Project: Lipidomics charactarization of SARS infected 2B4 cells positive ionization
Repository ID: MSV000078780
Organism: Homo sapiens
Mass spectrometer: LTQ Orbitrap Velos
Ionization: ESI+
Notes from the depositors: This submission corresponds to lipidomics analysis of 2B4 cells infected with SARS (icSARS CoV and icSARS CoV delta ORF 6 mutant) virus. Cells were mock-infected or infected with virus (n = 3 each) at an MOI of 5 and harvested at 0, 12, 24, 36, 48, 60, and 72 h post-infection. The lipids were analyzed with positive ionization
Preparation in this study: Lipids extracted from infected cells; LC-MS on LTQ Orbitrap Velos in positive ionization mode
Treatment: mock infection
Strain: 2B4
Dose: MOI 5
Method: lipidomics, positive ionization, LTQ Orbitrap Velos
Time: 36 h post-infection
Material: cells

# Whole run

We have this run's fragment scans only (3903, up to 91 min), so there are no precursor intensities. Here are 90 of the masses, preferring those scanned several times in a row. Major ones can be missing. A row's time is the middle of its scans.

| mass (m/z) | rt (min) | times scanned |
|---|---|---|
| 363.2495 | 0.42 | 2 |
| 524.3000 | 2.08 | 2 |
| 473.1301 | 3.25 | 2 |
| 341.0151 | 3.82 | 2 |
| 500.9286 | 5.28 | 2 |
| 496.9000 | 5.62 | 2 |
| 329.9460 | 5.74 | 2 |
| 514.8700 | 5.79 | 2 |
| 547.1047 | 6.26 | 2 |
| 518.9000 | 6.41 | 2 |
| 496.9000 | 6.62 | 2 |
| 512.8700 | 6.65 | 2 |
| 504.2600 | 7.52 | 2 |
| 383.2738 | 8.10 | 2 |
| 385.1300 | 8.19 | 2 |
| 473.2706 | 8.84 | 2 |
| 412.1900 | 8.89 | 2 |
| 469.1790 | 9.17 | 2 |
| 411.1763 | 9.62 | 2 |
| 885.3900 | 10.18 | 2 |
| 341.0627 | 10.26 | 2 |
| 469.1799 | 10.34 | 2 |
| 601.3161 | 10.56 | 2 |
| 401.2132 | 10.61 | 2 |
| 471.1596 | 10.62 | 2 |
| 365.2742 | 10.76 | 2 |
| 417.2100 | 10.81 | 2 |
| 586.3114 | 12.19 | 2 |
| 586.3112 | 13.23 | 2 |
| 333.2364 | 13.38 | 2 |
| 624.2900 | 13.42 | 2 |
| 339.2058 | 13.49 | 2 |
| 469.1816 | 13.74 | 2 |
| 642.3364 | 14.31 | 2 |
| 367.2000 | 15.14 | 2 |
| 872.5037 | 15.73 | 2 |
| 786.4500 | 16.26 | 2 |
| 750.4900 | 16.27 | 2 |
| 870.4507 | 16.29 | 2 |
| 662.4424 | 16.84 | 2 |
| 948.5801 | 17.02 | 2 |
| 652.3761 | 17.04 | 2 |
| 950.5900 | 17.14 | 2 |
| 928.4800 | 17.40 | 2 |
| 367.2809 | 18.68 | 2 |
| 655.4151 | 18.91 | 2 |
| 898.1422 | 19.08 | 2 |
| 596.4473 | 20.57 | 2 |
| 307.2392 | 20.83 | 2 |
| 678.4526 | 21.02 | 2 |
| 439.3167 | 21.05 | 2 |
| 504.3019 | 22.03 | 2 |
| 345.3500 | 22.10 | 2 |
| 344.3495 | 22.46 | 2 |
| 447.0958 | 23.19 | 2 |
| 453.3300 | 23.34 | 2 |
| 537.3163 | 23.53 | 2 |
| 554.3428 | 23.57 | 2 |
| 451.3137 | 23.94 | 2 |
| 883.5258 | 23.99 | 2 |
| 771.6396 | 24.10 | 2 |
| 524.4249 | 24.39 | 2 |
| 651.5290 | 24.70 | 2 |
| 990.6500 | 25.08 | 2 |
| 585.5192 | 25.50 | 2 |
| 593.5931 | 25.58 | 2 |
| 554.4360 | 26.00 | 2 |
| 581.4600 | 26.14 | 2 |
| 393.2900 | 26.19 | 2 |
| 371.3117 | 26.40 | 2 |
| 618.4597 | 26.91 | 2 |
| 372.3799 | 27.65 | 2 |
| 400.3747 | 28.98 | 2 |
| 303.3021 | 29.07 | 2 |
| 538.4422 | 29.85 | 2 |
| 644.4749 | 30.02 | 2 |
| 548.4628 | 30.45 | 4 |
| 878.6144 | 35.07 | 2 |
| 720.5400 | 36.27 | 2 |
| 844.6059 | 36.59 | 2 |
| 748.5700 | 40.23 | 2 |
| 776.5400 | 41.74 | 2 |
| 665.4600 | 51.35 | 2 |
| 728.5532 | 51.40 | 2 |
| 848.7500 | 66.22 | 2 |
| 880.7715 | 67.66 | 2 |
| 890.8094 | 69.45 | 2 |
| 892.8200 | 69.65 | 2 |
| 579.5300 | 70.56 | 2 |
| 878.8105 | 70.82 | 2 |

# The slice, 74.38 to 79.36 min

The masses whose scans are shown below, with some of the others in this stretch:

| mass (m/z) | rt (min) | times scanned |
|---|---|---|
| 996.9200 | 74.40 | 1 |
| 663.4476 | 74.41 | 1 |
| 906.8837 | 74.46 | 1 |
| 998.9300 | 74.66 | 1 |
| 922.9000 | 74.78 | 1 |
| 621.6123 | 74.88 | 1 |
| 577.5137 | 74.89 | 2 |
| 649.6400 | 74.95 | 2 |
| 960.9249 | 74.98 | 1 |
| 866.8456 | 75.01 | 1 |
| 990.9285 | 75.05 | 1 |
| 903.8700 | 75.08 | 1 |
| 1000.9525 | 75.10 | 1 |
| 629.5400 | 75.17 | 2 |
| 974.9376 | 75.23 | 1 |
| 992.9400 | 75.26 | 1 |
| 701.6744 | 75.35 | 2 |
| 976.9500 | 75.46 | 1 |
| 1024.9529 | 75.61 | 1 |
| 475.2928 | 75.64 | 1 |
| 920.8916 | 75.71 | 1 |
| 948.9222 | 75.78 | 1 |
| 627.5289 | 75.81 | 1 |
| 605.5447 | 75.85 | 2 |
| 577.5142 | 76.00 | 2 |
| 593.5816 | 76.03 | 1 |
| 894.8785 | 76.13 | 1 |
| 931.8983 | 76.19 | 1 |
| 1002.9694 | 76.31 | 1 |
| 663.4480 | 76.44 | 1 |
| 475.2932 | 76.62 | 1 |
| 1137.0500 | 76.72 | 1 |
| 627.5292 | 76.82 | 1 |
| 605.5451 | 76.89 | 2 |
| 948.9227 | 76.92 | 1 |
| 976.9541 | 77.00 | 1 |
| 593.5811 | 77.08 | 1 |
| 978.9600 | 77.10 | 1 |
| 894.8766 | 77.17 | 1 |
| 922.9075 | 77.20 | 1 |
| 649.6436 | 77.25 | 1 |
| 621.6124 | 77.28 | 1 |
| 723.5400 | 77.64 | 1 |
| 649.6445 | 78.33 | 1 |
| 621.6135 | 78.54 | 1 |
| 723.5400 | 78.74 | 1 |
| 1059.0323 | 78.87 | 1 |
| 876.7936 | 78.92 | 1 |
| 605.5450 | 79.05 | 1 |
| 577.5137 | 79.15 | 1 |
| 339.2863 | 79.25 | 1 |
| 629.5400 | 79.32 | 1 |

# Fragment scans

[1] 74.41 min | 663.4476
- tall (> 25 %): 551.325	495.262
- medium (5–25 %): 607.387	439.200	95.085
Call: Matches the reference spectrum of Tris(2,4-di-tert-butylphenyl)phosphate. Formula C42H63O4P, ion [M+H]+, structure CC(C)(C)c1ccc(OP(=O)(Oc2ccc(C(C)(C)C)cc2C(C)(C)C)Oc2ccc(C(C)(C)C)cc2C(C)(C)C)c(C(C)(C)C)c1.
Peak formulas, by exact mass: 607.387 = C38H56O4P+ loss of C4H8; 551.325 = C34H48O4P+; 495.262 = C30H40O4P+; 439.200 = C26H32O4P+

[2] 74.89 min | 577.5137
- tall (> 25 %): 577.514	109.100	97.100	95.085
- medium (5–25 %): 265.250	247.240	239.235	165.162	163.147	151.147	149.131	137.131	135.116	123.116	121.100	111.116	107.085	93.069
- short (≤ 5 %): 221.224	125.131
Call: Ion formula C37H69O4+; adduct and structure open. Estimated probability 1.00.
Peak formulas, by exact mass: 577.514 = C37H69O4+ (precursor); 265.250 = C18H33O+; 247.240 = C18H31+; 239.235 = C16H31O+; 221.224 = C16H29+; 165.162 = C12H21+; 163.147 = C12H19+; 151.147 = C11H19+; 149.131 = C11H17+; 137.131 = C10H17+; 135.116 = C10H15+; 125.131 = C9H17+; 123.116 = C9H15+; 121.100 = C9H13+; 111.116 = C8H15+; 109.100 = C8H13+; 107.085 = C8H11+; 97.100 = C7H13+; 95.085 = C7H11+; 93.069 = C7H9+

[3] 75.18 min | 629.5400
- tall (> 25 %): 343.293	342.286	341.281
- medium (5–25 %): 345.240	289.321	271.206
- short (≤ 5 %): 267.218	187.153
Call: Candidate ion formulas, none certain: C36H73N2O6+, score 0.78. Top candidate: [M+H]+ of C36H72N2O6. Assuming C36H73N2O6+: fragment formulas: 345.240 C22H33O3+, 343.293 C19H39N2O3+, 341.281 C24H37O+.

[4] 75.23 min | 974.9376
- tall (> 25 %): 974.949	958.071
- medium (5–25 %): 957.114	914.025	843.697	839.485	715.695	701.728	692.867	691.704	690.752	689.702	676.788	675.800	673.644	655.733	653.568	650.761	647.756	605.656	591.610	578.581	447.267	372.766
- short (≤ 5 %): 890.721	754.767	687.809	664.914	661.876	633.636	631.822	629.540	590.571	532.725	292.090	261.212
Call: Ion formula probably C63H124NO5+. This scan alone may not settle the call.

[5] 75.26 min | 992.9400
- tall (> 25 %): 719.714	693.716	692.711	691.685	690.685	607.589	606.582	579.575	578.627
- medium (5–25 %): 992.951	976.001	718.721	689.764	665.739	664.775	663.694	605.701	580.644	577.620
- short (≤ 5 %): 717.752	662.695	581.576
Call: Ion formula probably C63H124NO6+. The selected precursor is its M+2 isotope peak.

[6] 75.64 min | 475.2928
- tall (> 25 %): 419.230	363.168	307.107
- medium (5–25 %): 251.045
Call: C28H44O4P+; most likely C28H43O4P as [M+H]+. No structure assigned. Estimated probability 0.98.
Ranked candidates for C28H43O4P [M+H]+: 35% bis(2,4-ditert-butylphenyl) hydrogen phosphate, CC(C)(C)c1ccc(OP(=O)(O)Oc2ccc(C(C)(C)C)cc2C(C)(C)C)c(C(C)(C)C)c1; 65% not listed
Peak formulas, by exact mass: 419.230 = C24H36O4P+ loss of C4H8; 363.168 = C20H28O4P+; 307.107 = C16H20O4P+; 251.045 = C12H12O4P+

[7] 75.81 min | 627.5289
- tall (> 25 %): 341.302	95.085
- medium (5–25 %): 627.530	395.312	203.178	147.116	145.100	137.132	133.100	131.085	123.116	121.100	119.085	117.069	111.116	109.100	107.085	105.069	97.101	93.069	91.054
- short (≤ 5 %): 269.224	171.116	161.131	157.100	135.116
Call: C41H71O4+; most likely C41H72O5 as [M+H-H2O]+. No structure assigned. Estimated probability 0.95.
Peak formulas, by exact mass: 627.530 = C41H71O4+ (precursor); 395.312 = C24H43O4+; 341.302 = C21H41O3+; 269.224 = C20H29+; 203.178 = C15H23+; 171.116 = C13H15+; 161.131 = C12H17+; 157.100 = C12H13+; 147.116 = C11H15+; 145.100 = C11H13+; 137.132 = C10H17+; 135.116 = C10H15+; 133.100 = C10H13+; 131.085 = C10H11+; 123.116 = C9H15+; 121.100 = C9H13+; 119.085 = C9H11+; 117.069 = C9H9+; 111.116 = C8H15+; 109.100 = C8H13+; 107.085 = C8H11+; 105.069 = C8H9+; 97.101 = C7H13+; 95.085 = C7H11+; 93.069 = C7H9+; 91.054 = C7H7+

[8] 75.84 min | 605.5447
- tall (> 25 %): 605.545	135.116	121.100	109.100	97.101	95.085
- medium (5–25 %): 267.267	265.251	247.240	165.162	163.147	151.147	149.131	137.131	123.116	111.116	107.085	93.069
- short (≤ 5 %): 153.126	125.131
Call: C39H73O4+; most likely C39H74O5 as [M+H-H2O]+. No structure assigned. Estimated probability 0.95.
Peak formulas, by exact mass: 605.545 = C39H73O4+ (precursor); 267.267 = C18H35O+; 265.251 = C18H33O+; 247.240 = C18H31+; 165.162 = C12H21+; 163.147 = C12H19+; 153.126 = C10H17O+; 151.147 = C11H19+; 149.131 = C11H17+; 137.131 = C10H17+; 135.116 = C10H15+; 125.131 = C9H17+; 123.116 = C9H15+; 121.100 = C9H13+; 111.116 = C8H15+; 109.100 = C8H13+; 107.085 = C8H11+; 97.101 = C7H13+; 95.085 = C7H11+; 93.069 = C7H9+

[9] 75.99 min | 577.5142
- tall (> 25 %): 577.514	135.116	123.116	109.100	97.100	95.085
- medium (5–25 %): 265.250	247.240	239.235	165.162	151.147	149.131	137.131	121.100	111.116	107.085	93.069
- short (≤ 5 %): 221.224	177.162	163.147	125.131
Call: Ion formula C37H69O4+; adduct and structure open. Estimated probability 1.00.
Peak formulas, by exact mass: 577.514 = C37H69O4+ (precursor); 265.250 = C18H33O+; 247.240 = C18H31+; 239.235 = C16H31O+; 221.224 = C16H29+; 177.162 = C13H21+; 165.162 = C12H21+; 163.147 = C12H19+; 151.147 = C11H19+; 149.131 = C11H17+; 137.131 = C10H17+; 135.116 = C10H15+; 125.131 = C9H17+; 123.116 = C9H15+; 121.100 = C9H13+; 111.116 = C8H15+; 109.100 = C8H13+; 107.085 = C8H11+; 97.100 = C7H13+; 95.085 = C7H11+; 93.069 = C7H9+

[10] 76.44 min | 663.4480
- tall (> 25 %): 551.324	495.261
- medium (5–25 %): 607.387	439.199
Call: Tris(2,4-di-tert-butylphenyl)phosphate, C42H63O4P, [M+H]+, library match (level 2). SMILES CC(C)(C)c1ccc(OP(=O)(Oc2ccc(C(C)(C)C)cc2C(C)(C)C)Oc2ccc(C(C)(C)C)cc2C(C)(C)C)c(C(C)(C)C)c1.
Peak formulas, by exact mass: 607.387 = C38H56O4P+ loss of C4H8; 551.324 = C34H48O4P+; 495.261 = C30H40O4P+; 439.199 = C26H32O4P+

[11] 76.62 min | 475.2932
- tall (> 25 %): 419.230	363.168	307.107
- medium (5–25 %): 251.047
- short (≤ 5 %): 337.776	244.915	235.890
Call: C28H44O4P+; most likely C28H43O4P as [M+H]+. No structure assigned. Estimated probability 0.98. Class: Organic phosphoric acids and derivatives.
Ranked candidates for C28H43O4P [M+H]+: 35% bis(2,4-ditert-butylphenyl) hydrogen phosphate, CC(C)(C)c1ccc(OP(=O)(O)Oc2ccc(C(C)(C)C)cc2C(C)(C)C)c(C(C)(C)C)c1; 65% not listed
Peak formulas, by exact mass: 419.230 = C24H36O4P+ loss of C4H8; 363.168 = C20H28O4P+; 307.107 = C16H20O4P+

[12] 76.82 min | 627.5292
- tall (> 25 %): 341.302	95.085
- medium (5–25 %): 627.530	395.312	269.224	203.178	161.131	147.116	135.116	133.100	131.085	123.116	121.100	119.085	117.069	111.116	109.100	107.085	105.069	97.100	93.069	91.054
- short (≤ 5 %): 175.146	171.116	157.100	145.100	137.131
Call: C41H71O4+; most likely C41H72O5 as [M+H-H2O]+. No structure assigned. Estimated probability 0.95. Class: Glycerolipids.
Peak formulas, by exact mass: 627.530 = C41H71O4+ (precursor); 395.312 = C24H43O4+; 341.302 = C21H41O3+; 269.224 = C20H29+; 203.178 = C15H23+; 175.146 = C13H19+; 171.116 = C13H15+; 161.131 = C12H17+; 157.100 = C12H13+; 147.116 = C11H15+; 145.100 = C11H13+; 137.131 = C10H17+; 135.116 = C10H15+; 133.100 = C10H13+; 131.085 = C10H11+; 123.116 = C9H15+; 121.100 = C9H13+; 119.085 = C9H11+; 117.069 = C9H9+; 111.116 = C8H15+; 109.100 = C8H13+; 107.085 = C8H11+; 105.069 = C8H9+; 97.100 = C7H13+; 95.085 = C7H11+; 93.069 = C7H9+; 91.054 = C7H7+

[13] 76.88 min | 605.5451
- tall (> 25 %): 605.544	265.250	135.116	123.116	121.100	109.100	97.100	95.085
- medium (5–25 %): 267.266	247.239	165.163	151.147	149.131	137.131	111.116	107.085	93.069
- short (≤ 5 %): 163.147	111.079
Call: C39H73O4+; most likely C39H74O5 as [M+H-H2O]+. No structure assigned. Estimated probability 0.95. Class: Glycerolipids.
Peak formulas, by exact mass: 605.544 = C39H73O4+ (precursor); 267.266 = C18H35O+; 265.250 = C18H33O+; 247.239 = C18H31+; 165.163 = C12H21+; 163.147 = C12H19+; 151.147 = C11H19+; 149.131 = C11H17+; 137.131 = C10H17+; 135.116 = C10H15+; 123.116 = C9H15+; 121.100 = C9H13+; 111.116 = C8H15+; 111.079 = C7H11O+; 109.100 = C8H13+; 107.085 = C8H11+; 97.100 = C7H13+; 95.085 = C7H11+; 93.069 = C7H9+

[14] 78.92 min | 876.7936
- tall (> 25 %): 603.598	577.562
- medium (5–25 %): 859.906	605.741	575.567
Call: Ion formula probably C55H106NO6+. This scan alone may not settle the call.

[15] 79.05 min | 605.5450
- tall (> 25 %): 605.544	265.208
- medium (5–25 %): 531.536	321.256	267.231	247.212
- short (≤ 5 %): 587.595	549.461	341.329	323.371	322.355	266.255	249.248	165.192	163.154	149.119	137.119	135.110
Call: Ion formula probably C39H73O4+. This scan alone may not settle the call.

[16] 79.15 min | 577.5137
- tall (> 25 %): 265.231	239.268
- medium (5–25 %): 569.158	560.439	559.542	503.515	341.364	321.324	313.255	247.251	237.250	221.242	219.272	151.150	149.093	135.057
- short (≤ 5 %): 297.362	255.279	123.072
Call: Ion formula C37H69O4+; adduct and structure open. This scan alone may not settle the call.

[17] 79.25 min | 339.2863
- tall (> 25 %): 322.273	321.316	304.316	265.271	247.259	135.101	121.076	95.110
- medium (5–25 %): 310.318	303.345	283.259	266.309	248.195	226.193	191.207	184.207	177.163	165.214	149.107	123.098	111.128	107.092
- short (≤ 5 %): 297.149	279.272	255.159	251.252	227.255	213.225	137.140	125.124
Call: Ion formula C21H39O3+; adduct and structure open. This scan alone may not settle the call. Some main peaks are unassigned, so the spectrum may be mixed.

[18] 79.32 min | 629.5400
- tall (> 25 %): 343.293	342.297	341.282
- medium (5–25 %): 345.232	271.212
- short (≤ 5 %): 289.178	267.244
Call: Candidate ion formulas, none certain: C36H73N2O6+, score 0.20.

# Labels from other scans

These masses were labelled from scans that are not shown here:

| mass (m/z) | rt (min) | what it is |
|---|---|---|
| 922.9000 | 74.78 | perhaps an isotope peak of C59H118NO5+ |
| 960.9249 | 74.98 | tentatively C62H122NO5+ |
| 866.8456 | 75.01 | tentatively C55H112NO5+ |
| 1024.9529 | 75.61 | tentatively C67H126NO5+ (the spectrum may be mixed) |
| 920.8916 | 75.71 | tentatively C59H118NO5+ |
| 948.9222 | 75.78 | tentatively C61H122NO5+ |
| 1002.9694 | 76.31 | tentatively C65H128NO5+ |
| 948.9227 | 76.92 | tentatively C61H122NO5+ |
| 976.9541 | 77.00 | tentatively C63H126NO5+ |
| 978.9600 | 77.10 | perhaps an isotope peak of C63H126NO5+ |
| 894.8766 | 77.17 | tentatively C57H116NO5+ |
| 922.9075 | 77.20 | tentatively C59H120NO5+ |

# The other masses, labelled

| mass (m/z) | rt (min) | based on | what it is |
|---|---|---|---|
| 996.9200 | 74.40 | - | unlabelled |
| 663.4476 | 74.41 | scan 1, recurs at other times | putatively Tris(2,4-di-tert-butylphenyl)phosphate, C42H63O4P [M+H]+, usually a lab contaminant (perhaps background, or a peak's tail) |
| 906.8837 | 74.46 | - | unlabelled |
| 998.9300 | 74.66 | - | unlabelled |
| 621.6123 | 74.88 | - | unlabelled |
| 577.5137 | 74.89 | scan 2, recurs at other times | C37H69O4+ (perhaps background, or a peak's tail) |
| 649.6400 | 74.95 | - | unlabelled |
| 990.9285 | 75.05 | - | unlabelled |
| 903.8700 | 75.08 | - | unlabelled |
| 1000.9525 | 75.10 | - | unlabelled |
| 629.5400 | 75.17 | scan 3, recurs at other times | unlabelled (perhaps background, or a peak's tail) |
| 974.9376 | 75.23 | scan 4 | tentatively C63H124NO5+ |
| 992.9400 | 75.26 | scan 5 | perhaps an isotope peak of C63H124NO6+ |
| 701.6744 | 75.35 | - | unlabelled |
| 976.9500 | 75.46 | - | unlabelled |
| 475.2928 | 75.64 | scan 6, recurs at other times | probably C28H43O4P [M+H]+ (perhaps background, or a peak's tail) |
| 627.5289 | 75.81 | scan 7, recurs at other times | probably C41H72O5 [M+H-H2O]+ (perhaps background, or a peak's tail) |
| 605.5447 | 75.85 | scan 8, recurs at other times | probably C39H74O5 [M+H-H2O]+ (perhaps background, or a peak's tail) |
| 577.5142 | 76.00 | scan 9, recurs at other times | C37H69O4+ (perhaps background, or a peak's tail) |
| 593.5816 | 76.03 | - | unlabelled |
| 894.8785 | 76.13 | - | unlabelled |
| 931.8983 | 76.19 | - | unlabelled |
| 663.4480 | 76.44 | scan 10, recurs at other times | putatively Tris(2,4-di-tert-butylphenyl)phosphate, C42H63O4P [M+H]+, usually a lab contaminant (perhaps background, or a peak's tail) |
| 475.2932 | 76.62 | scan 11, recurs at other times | probably C28H43O4P [M+H]+ (perhaps background, or a peak's tail) |
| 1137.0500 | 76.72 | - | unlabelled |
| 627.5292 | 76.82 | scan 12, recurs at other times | probably C41H72O5 [M+H-H2O]+ (perhaps background, or a peak's tail) |
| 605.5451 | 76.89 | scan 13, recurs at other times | probably C39H74O5 [M+H-H2O]+ (perhaps background, or a peak's tail) |
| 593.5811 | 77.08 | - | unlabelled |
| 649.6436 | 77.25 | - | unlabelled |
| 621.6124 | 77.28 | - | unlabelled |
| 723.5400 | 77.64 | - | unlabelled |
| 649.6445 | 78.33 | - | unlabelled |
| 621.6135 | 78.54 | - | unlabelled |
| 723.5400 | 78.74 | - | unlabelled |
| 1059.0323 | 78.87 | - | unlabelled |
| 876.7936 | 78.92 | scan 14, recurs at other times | tentatively C55H106NO6+ (perhaps background, or a peak's tail) |
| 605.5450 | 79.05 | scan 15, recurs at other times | tentatively C39H73O4+ (perhaps background, or a peak's tail) |
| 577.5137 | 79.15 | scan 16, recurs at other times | probably C37H69O4+ (perhaps background, or a peak's tail) |
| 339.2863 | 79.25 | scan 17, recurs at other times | probably C21H39O3+ (the spectrum may be mixed) (perhaps background, or a peak's tail) |
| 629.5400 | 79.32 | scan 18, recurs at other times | unlabelled (perhaps background, or a peak's tail) |